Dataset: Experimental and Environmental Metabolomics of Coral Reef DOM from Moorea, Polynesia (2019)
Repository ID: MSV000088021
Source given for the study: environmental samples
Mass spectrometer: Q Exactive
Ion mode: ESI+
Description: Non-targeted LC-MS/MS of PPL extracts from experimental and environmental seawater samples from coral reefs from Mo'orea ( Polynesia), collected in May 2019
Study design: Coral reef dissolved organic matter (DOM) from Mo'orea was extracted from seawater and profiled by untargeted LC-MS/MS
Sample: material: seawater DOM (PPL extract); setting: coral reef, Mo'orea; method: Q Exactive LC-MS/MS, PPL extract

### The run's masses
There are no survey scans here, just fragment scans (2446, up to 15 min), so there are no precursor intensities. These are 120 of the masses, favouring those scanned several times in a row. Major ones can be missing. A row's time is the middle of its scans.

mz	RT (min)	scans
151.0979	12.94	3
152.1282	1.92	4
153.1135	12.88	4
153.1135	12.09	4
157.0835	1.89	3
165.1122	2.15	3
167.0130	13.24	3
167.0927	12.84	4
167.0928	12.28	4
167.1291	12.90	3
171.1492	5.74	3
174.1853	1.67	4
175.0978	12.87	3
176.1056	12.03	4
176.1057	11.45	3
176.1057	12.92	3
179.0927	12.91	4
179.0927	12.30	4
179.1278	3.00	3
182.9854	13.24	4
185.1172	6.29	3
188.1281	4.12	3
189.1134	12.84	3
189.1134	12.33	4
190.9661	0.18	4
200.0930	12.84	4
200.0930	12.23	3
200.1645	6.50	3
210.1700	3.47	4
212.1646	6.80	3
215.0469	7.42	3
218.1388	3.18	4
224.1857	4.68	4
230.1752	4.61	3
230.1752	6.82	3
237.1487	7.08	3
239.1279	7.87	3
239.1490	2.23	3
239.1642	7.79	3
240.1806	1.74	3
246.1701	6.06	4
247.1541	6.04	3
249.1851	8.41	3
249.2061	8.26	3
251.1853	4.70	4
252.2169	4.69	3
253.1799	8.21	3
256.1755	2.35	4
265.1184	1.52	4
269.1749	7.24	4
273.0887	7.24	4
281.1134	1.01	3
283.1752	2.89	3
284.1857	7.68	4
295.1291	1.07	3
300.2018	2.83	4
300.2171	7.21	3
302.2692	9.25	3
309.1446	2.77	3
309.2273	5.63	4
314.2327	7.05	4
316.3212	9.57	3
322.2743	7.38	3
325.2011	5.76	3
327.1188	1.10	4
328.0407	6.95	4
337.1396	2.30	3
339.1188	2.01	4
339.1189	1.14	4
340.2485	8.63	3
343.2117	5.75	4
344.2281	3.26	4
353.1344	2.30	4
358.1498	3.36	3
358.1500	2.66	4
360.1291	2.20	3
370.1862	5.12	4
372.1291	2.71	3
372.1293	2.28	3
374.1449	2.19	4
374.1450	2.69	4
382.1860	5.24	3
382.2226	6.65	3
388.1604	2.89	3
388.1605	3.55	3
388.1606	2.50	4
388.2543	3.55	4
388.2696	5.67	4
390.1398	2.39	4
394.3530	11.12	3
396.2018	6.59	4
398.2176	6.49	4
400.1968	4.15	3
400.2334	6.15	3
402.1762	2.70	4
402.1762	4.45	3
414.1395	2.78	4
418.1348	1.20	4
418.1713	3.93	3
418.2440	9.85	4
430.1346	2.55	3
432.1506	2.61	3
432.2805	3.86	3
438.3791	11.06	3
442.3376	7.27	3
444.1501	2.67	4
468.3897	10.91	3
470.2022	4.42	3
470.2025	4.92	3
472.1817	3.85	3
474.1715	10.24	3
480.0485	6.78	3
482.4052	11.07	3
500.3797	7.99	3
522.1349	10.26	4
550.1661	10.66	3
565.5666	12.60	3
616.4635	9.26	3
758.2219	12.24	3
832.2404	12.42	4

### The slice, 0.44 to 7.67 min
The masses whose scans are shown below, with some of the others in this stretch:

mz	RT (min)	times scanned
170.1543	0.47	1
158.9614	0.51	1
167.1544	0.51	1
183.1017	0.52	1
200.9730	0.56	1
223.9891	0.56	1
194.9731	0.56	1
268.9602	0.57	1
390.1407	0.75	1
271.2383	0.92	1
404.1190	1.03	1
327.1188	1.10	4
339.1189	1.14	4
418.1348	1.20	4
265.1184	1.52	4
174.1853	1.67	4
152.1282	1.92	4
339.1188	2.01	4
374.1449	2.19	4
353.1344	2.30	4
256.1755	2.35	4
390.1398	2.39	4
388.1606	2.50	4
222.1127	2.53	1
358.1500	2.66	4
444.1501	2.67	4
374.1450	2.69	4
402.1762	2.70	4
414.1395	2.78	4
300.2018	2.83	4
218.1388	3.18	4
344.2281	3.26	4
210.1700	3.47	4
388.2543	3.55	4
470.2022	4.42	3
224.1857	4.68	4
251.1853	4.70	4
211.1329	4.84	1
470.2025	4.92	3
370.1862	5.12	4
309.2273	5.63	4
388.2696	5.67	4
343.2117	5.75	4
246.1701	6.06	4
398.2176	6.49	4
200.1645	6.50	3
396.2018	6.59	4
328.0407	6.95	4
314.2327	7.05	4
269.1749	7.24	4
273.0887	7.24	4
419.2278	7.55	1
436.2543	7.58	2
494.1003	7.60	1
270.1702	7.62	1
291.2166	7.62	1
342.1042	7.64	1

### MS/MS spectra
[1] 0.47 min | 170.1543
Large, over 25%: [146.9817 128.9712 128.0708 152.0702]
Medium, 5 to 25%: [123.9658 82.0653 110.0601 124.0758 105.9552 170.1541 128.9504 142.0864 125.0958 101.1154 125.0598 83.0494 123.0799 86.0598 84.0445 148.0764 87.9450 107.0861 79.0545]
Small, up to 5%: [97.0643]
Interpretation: Composition C10H20NO+; not identified further. Possibly formed in the source. Some main peaks are unassigned, so the spectrum may be mixed.

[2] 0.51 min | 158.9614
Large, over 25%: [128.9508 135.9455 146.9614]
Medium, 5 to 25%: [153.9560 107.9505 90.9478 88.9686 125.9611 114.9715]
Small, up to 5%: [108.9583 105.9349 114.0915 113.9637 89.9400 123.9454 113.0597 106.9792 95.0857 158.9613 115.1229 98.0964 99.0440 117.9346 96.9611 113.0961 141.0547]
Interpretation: Reads as salt cluster ion. Estimated probability 0.80.

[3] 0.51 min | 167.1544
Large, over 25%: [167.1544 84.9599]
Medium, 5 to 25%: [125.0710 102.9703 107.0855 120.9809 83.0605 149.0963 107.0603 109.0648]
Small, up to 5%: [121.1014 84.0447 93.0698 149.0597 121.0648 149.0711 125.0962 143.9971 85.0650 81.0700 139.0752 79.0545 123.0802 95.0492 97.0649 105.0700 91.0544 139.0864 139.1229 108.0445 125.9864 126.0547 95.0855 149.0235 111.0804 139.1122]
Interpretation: Ion formula probably C10H19N2+. This spectrum alone may not be enough to confirm it.

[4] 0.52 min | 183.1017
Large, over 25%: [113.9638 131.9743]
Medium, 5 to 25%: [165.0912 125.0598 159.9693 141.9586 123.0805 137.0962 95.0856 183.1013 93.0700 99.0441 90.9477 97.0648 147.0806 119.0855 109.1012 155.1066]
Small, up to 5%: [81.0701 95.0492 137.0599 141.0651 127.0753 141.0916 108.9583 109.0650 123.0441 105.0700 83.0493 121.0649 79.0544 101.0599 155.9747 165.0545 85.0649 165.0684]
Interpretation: Likely formula C10H14O3 ([M+H]+, ion C10H15O3+). Some main peaks are unassigned, so the spectrum may be mixed.

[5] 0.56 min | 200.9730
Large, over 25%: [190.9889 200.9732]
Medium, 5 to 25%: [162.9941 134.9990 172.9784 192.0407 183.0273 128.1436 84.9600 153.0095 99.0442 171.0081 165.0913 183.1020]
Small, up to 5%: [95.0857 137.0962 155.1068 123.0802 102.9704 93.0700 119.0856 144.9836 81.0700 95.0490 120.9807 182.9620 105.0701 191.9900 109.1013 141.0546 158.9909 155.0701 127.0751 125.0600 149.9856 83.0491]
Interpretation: Likely calcium adduct ion: CaC8H3NO3+. Estimated probability 0.93.

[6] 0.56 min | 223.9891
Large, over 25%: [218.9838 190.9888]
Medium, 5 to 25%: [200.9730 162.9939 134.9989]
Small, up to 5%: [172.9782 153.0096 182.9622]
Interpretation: Reads as metal adduct ion. Estimated probability 0.58.

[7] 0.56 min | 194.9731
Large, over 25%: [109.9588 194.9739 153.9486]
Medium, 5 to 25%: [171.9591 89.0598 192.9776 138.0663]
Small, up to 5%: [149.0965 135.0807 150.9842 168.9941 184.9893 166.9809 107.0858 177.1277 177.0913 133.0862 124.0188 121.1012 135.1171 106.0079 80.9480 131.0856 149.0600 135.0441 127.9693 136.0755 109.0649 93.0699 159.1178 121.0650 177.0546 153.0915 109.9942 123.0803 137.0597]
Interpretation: Reads as inorganic or metal-containing ion. This scan alone may not settle the call. Estimated probability 0.78.

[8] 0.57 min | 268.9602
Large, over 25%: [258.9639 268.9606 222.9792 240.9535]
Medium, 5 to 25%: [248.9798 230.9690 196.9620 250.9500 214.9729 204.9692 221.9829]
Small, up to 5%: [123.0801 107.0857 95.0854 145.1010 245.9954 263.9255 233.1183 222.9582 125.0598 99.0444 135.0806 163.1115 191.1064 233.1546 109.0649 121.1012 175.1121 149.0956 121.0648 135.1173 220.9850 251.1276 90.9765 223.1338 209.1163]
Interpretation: Reads as inorganic or metal-containing ion. This scan alone may not settle the call. Estimated probability 0.78.

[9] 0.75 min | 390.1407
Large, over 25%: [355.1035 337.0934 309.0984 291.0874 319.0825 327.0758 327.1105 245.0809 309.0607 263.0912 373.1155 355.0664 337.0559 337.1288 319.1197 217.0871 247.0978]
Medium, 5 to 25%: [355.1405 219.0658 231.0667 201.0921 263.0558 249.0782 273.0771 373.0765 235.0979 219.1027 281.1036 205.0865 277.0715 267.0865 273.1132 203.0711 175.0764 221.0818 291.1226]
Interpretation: Likely formula C16H20O10 ([M+NH4]+, ion C16H24NO10+).

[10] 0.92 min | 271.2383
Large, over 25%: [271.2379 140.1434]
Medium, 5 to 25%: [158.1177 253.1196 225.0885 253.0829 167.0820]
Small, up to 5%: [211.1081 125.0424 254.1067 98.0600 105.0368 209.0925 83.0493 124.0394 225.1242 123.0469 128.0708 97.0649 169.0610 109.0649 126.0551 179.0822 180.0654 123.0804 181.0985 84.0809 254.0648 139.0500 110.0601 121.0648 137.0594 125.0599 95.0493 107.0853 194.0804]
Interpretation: By mass alone: 158.1177 C8H16NO2+, 140.1434 C9H18N+. Ranked ion formulas (unconfirmed): C15H31N2O2+ 0.16. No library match.

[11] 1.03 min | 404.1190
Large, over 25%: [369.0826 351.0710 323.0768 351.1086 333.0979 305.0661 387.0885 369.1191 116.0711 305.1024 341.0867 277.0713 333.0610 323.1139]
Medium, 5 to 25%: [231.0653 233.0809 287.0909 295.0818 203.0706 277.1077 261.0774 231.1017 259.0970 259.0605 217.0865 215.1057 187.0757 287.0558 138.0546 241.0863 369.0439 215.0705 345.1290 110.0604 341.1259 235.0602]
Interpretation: Composition C16H22NO11+; not identified further. Estimated probability 0.96.
Peak formulas, by exact mass: 187.0757 C12H11O2+; 203.0706 C12H11O3+; 215.0705 C13H11O3+; 217.0865 C13H13O3+; 231.0653 C13H11O4+; 231.1017 C14H15O3+; 233.0809 C13H13O4+; 235.0602 C12H11O5+; 241.0863 C15H13O3+; 259.0605 C14H11O5+; 259.0970 C15H15O4+; 277.0713 C14H13O6+; 277.1077 C15H17O5+; 287.0558 C15H11O6+; 295.0818 C14H15O7+; 305.0661 C15H13O7+; 323.0768 C15H15O8+; 333.0610 C16H13O8+; 341.0867 C15H17O9+ loss of CH5NO2; 351.0710 C16H15O9+ loss of 2 H2O + NH3; 369.0826 C16H17O10+ loss of H2O + NH3

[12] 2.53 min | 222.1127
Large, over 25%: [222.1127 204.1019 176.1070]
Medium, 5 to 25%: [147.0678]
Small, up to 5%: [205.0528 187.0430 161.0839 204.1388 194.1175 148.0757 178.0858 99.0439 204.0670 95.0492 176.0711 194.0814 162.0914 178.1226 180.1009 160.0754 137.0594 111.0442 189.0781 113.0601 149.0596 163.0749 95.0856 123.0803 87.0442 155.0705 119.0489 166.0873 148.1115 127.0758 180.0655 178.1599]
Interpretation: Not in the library, but it fragments like 5-Methylmellein (Cc1ccc(O)c2c1CC(C)OC2=O) offset by +29.0265 = +CH3N. Ion C12H16NO3+, neutral C12H15NO3. The link is tentative.
Peak formulas, by exact mass: 123.0803 C8H11O+ loss of C4H5NO2; 148.1115 C10H14N+ loss of C2H2O3; 176.1070 C11H14NO+ loss of CH2O2; 194.1175 C11H16NO2+ loss of CO; 204.1019 C12H14NO2+ loss of H2O; 222.1127 precursor

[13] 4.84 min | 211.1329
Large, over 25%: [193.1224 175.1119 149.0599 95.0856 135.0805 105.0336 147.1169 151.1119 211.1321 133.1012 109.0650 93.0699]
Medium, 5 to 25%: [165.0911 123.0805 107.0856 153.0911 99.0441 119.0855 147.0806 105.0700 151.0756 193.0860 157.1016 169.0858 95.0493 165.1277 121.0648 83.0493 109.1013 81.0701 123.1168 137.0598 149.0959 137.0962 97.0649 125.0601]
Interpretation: Likely formula C12H18O3 ([M+H]+, ion C12H19O3+). Estimated probability 0.81.
Peak formulas, by exact mass: 81.0701 C6H9+; 83.0493 C5H7O+; 93.0699 C7H9+; 95.0493 C6H7O+; 95.0856 C7H11+; 97.0649 C6H9O+; 99.0441 C5H7O2+; 105.0336 C7H5O+; 105.0700 C8H9+; 107.0856 C8H11+; 109.0650 C7H9O+; 109.1013 C8H13+; 119.0855 C9H11+ loss of C3H8O3; 121.0648 C8H9O+ loss of C4H10O2; 123.0805 C8H11O+ loss of C4H8O2; 123.1168 C9H15+ loss of C3H4O3; 125.0601 C7H9O2+ loss of C5H10O; 133.1012 C10H13+ loss of C2H6O3; 135.0805 C9H11O+ loss of C3H8O2; 137.0598 C8H9O2+ loss of C4H10O; 137.0962 C9H13O+ loss of C3H6O2; 147.0806 C10H11O+; 147.1169 C11H15+ loss of CH2O2 + H2O; 149.0599 C9H9O2+; 149.0959 C10H13O+ loss of C2H6O2; 151.0756 C9H11O2+ loss of C3H8O; 151.1119 C10H15O+ loss of C2H4O2; 153.0911 C9H13O2+ loss of C3H6O; 157.1016 C12H13+ loss of 3 H2O; 165.0911 C10H13O2+ loss of C2H6O; 165.1277 C11H17O+ loss of CH2O2; 169.0858 C9H13O3+ loss of C3H6; 175.1119 C12H15O+ loss of 2 H2O; 193.1224 C12H17O2+ loss of H2O; 211.1321 precursor

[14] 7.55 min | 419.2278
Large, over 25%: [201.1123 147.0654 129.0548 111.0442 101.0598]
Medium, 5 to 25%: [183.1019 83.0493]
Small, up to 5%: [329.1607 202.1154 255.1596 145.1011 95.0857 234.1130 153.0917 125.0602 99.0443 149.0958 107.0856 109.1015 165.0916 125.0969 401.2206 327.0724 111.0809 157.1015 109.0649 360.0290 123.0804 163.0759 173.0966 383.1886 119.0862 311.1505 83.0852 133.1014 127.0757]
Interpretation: C20H34O9, [M+H]+: (AA-BD)2 linear or an isomer (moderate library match). O=C(O)CCCCC(=O)OCCCCOC(=O)CCCCC(=O)OCCCCO.
Peak formulas, by exact mass: 83.0493 C5H7O+; 101.0598 C5H9O2+; 111.0442 C6H7O2+; 129.0548 C6H9O3+; 147.0654 C6H11O4+; 183.1019 C10H15O3+; 201.1123 C10H17O4+; 255.1596 C14H23O4+; 329.1607 C16H25O7+ loss of C4H10O2

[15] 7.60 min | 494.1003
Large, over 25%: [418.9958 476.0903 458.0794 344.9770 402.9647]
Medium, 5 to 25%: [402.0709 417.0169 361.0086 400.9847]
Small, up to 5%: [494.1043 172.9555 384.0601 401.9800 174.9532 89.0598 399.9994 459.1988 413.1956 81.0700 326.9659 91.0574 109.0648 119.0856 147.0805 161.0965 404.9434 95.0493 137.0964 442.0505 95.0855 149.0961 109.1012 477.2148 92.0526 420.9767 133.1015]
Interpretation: Neutral losses: H2O to 476.0903, 2 H2O to 458.0794. No confident formula. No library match.

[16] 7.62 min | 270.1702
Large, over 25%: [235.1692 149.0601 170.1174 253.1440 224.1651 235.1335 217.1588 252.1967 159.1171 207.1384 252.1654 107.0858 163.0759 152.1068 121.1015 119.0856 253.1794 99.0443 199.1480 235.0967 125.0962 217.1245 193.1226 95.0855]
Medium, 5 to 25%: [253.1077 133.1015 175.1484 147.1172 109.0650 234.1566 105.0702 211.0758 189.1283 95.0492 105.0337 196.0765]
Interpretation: Ion formula probably C14H24NO4+. Estimated probability 0.76.
Peak formulas, by exact mass: 95.0492 C6H7O+; 95.0855 C7H11+; 99.0443 C5H7O2+; 105.0337 C7H5O+; 105.0702 C8H9+; 107.0858 C8H11+; 109.0650 C7H9O+; 119.0856 C9H11+; 121.1015 C9H13+; 125.0962 C8H13O+; 133.1015 C10H13+; 147.1172 C11H15+; 152.1068 C9H14NO+; 159.1171 C12H15+; 170.1174 C9H16NO2+; 175.1484 C13H19+ loss of CH5NO4; 189.1283 C13H17O+; 193.1226 C12H17O2+ loss of C2H7NO2; 207.1384 C13H19O2+ loss of CH5NO2; 224.1651 C13H22NO2+ loss of CH2O2; 235.1335 C14H19O3+ loss of H2O + NH3; 253.1440 C14H21O4+ loss of NH3

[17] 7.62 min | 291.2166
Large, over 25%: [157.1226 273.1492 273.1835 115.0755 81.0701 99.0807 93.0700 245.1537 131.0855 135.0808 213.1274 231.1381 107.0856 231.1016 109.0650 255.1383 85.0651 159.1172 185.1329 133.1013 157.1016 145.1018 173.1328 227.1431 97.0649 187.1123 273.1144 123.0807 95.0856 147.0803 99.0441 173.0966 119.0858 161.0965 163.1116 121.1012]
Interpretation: Ion formula probably C15H31O5+. This scan alone may not settle the call. Estimated probability 0.74.
Peak formulas, by exact mass: 81.0701 C6H9+; 85.0651 C5H9O+; 93.0700 C7H9+; 95.0856 C7H11+; 97.0649 C6H9O+; 99.0441 C5H7O2+; 99.0807 C6H11O+; 107.0856 C8H11+; 109.0650 C7H9O+; 115.0755 C6H11O2+; 119.0858 C9H11+; 121.1012 C9H13+; 123.0807 C8H11O+; 131.0855 C10H11+; 133.1013 C10H13+; 135.0808 C9H11O+; 145.1018 C11H13+; 147.0803 C10H11O+; 157.1016 C12H13+; 157.1226 C9H17O2+; 159.1172 C12H15+; 173.1328 C13H17+

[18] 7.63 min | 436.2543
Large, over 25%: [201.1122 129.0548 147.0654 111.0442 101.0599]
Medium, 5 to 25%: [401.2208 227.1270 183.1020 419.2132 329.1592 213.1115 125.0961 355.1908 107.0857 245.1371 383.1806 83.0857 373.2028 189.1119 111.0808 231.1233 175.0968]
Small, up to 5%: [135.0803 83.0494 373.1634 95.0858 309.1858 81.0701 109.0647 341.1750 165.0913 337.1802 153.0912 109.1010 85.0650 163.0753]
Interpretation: Elutes with scan 14, and the two masses fit one molecule, C20H34O9, as [M+H]+ there and [M+NH4]+ here. Tentatively (AA-BD)2 linear, O=C(O)CCCCC(=O)OCCCCOC(=O)CCCCC(=O)OCCCCO (C20H34O9, [M+NH4]+). Estimated probability 0.59.
Peak formulas, by exact mass: 81.0701 C6H9+; 83.0494 C5H7O+; 83.0857 C6H11+; 95.0858 C7H11+; 101.0599 C5H9O2+; 107.0857 C8H11+; 109.0647 C7H9O+; 111.0442 C6H7O2+; 111.0808 C7H11O+; 125.0961 C8H13O+; 129.0548 C6H9O3+; 135.0803 C9H11O+; 147.0654 C6H11O4+; 175.0968 C8H15O4+; 183.1020 C10H15O3+; 189.1119 C9H17O4+; 201.1122 C10H17O4+; 213.1115 C11H17O4+; 227.1270 C12H19O4+; 231.1233 C11H19O5+
Possible structures for C20H34O9 [M+NH4]+ (probability): (AA-BD)2 linear, O=C(O)CCCCC(=O)OCCCCOC(=O)CCCCC(=O)OCCCCO: 59%; something else: 41%

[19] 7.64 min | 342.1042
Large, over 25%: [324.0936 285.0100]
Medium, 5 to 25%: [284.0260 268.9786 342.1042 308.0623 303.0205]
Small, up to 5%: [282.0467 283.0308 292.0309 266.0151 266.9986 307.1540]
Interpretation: Neutral losses: H2O to 324.0936. No confident formula. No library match.

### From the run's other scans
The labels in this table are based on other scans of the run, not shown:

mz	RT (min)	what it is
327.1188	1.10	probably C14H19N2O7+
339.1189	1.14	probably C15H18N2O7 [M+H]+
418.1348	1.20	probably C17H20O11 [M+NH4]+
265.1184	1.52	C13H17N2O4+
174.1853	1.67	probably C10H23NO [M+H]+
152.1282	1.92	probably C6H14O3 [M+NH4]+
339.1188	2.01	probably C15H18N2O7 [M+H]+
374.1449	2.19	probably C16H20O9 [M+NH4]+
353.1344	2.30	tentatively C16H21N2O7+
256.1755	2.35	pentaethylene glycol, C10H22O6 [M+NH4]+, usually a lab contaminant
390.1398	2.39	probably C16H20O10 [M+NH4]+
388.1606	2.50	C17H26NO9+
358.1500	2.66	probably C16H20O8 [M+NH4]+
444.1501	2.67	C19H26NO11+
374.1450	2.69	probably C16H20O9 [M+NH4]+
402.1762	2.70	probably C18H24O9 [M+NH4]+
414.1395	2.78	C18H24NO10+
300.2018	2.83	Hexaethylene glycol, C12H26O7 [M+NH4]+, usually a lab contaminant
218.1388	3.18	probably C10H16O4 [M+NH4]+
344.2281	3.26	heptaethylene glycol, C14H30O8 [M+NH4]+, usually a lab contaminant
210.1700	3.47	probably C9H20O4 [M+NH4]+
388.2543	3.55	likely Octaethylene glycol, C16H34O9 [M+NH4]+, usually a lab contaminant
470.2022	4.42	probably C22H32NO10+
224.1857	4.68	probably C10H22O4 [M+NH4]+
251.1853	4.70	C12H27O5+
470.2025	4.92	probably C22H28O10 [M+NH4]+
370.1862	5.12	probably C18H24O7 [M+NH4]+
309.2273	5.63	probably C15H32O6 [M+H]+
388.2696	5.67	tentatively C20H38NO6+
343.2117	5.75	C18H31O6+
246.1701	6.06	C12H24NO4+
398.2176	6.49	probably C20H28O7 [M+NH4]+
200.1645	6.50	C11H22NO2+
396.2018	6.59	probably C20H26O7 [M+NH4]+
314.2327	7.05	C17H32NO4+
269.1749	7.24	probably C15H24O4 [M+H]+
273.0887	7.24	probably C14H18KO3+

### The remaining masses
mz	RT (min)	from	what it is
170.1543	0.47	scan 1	probably C10H20NO+ (the spectrum may be mixed)
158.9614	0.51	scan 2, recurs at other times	probably a salt cluster ion (perhaps background, or a peak's tail)
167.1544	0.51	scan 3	tentatively C10H19N2+
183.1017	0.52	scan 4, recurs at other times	probably C10H14O3 [M+H]+ (the spectrum may be mixed) (perhaps background, or a peak's tail)
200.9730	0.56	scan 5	probably a calcium adduct ion
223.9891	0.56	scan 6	probably a metal adduct ion
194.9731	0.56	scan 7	probably an inorganic or metal-containing ion
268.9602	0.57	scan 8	probably an inorganic or metal-containing ion
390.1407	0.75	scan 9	probably C16H20O10 [M+NH4]+
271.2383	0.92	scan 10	unknown
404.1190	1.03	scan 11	C16H22NO11+
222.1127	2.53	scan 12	C12H16NO3+
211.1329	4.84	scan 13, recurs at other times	probably C12H18O3 [M+H]+ (perhaps background, or a peak's tail)
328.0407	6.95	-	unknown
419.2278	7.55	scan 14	tentatively (AA-BD)2 linear or an isomer, C20H34O9 [M+H]+, usually a lab contaminant
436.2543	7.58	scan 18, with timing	probably [M+NH4]+ of the molecule that gives 419.2278 (tentatively (AA-BD)2 linear or an isomer), usually a lab contaminant
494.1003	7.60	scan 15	unknown
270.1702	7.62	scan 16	tentatively C14H24NO4+
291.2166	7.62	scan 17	tentatively C15H31O5+
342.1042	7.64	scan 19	unknown

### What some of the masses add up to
- At 7.55 min, 2 masses probably come from one molecule, tentatively (AA-BD)2 linear or an isomer (C20H34O9), usually a lab contaminant: 419.2278 [M+H]+ and 436.2543 [M+NH4]+.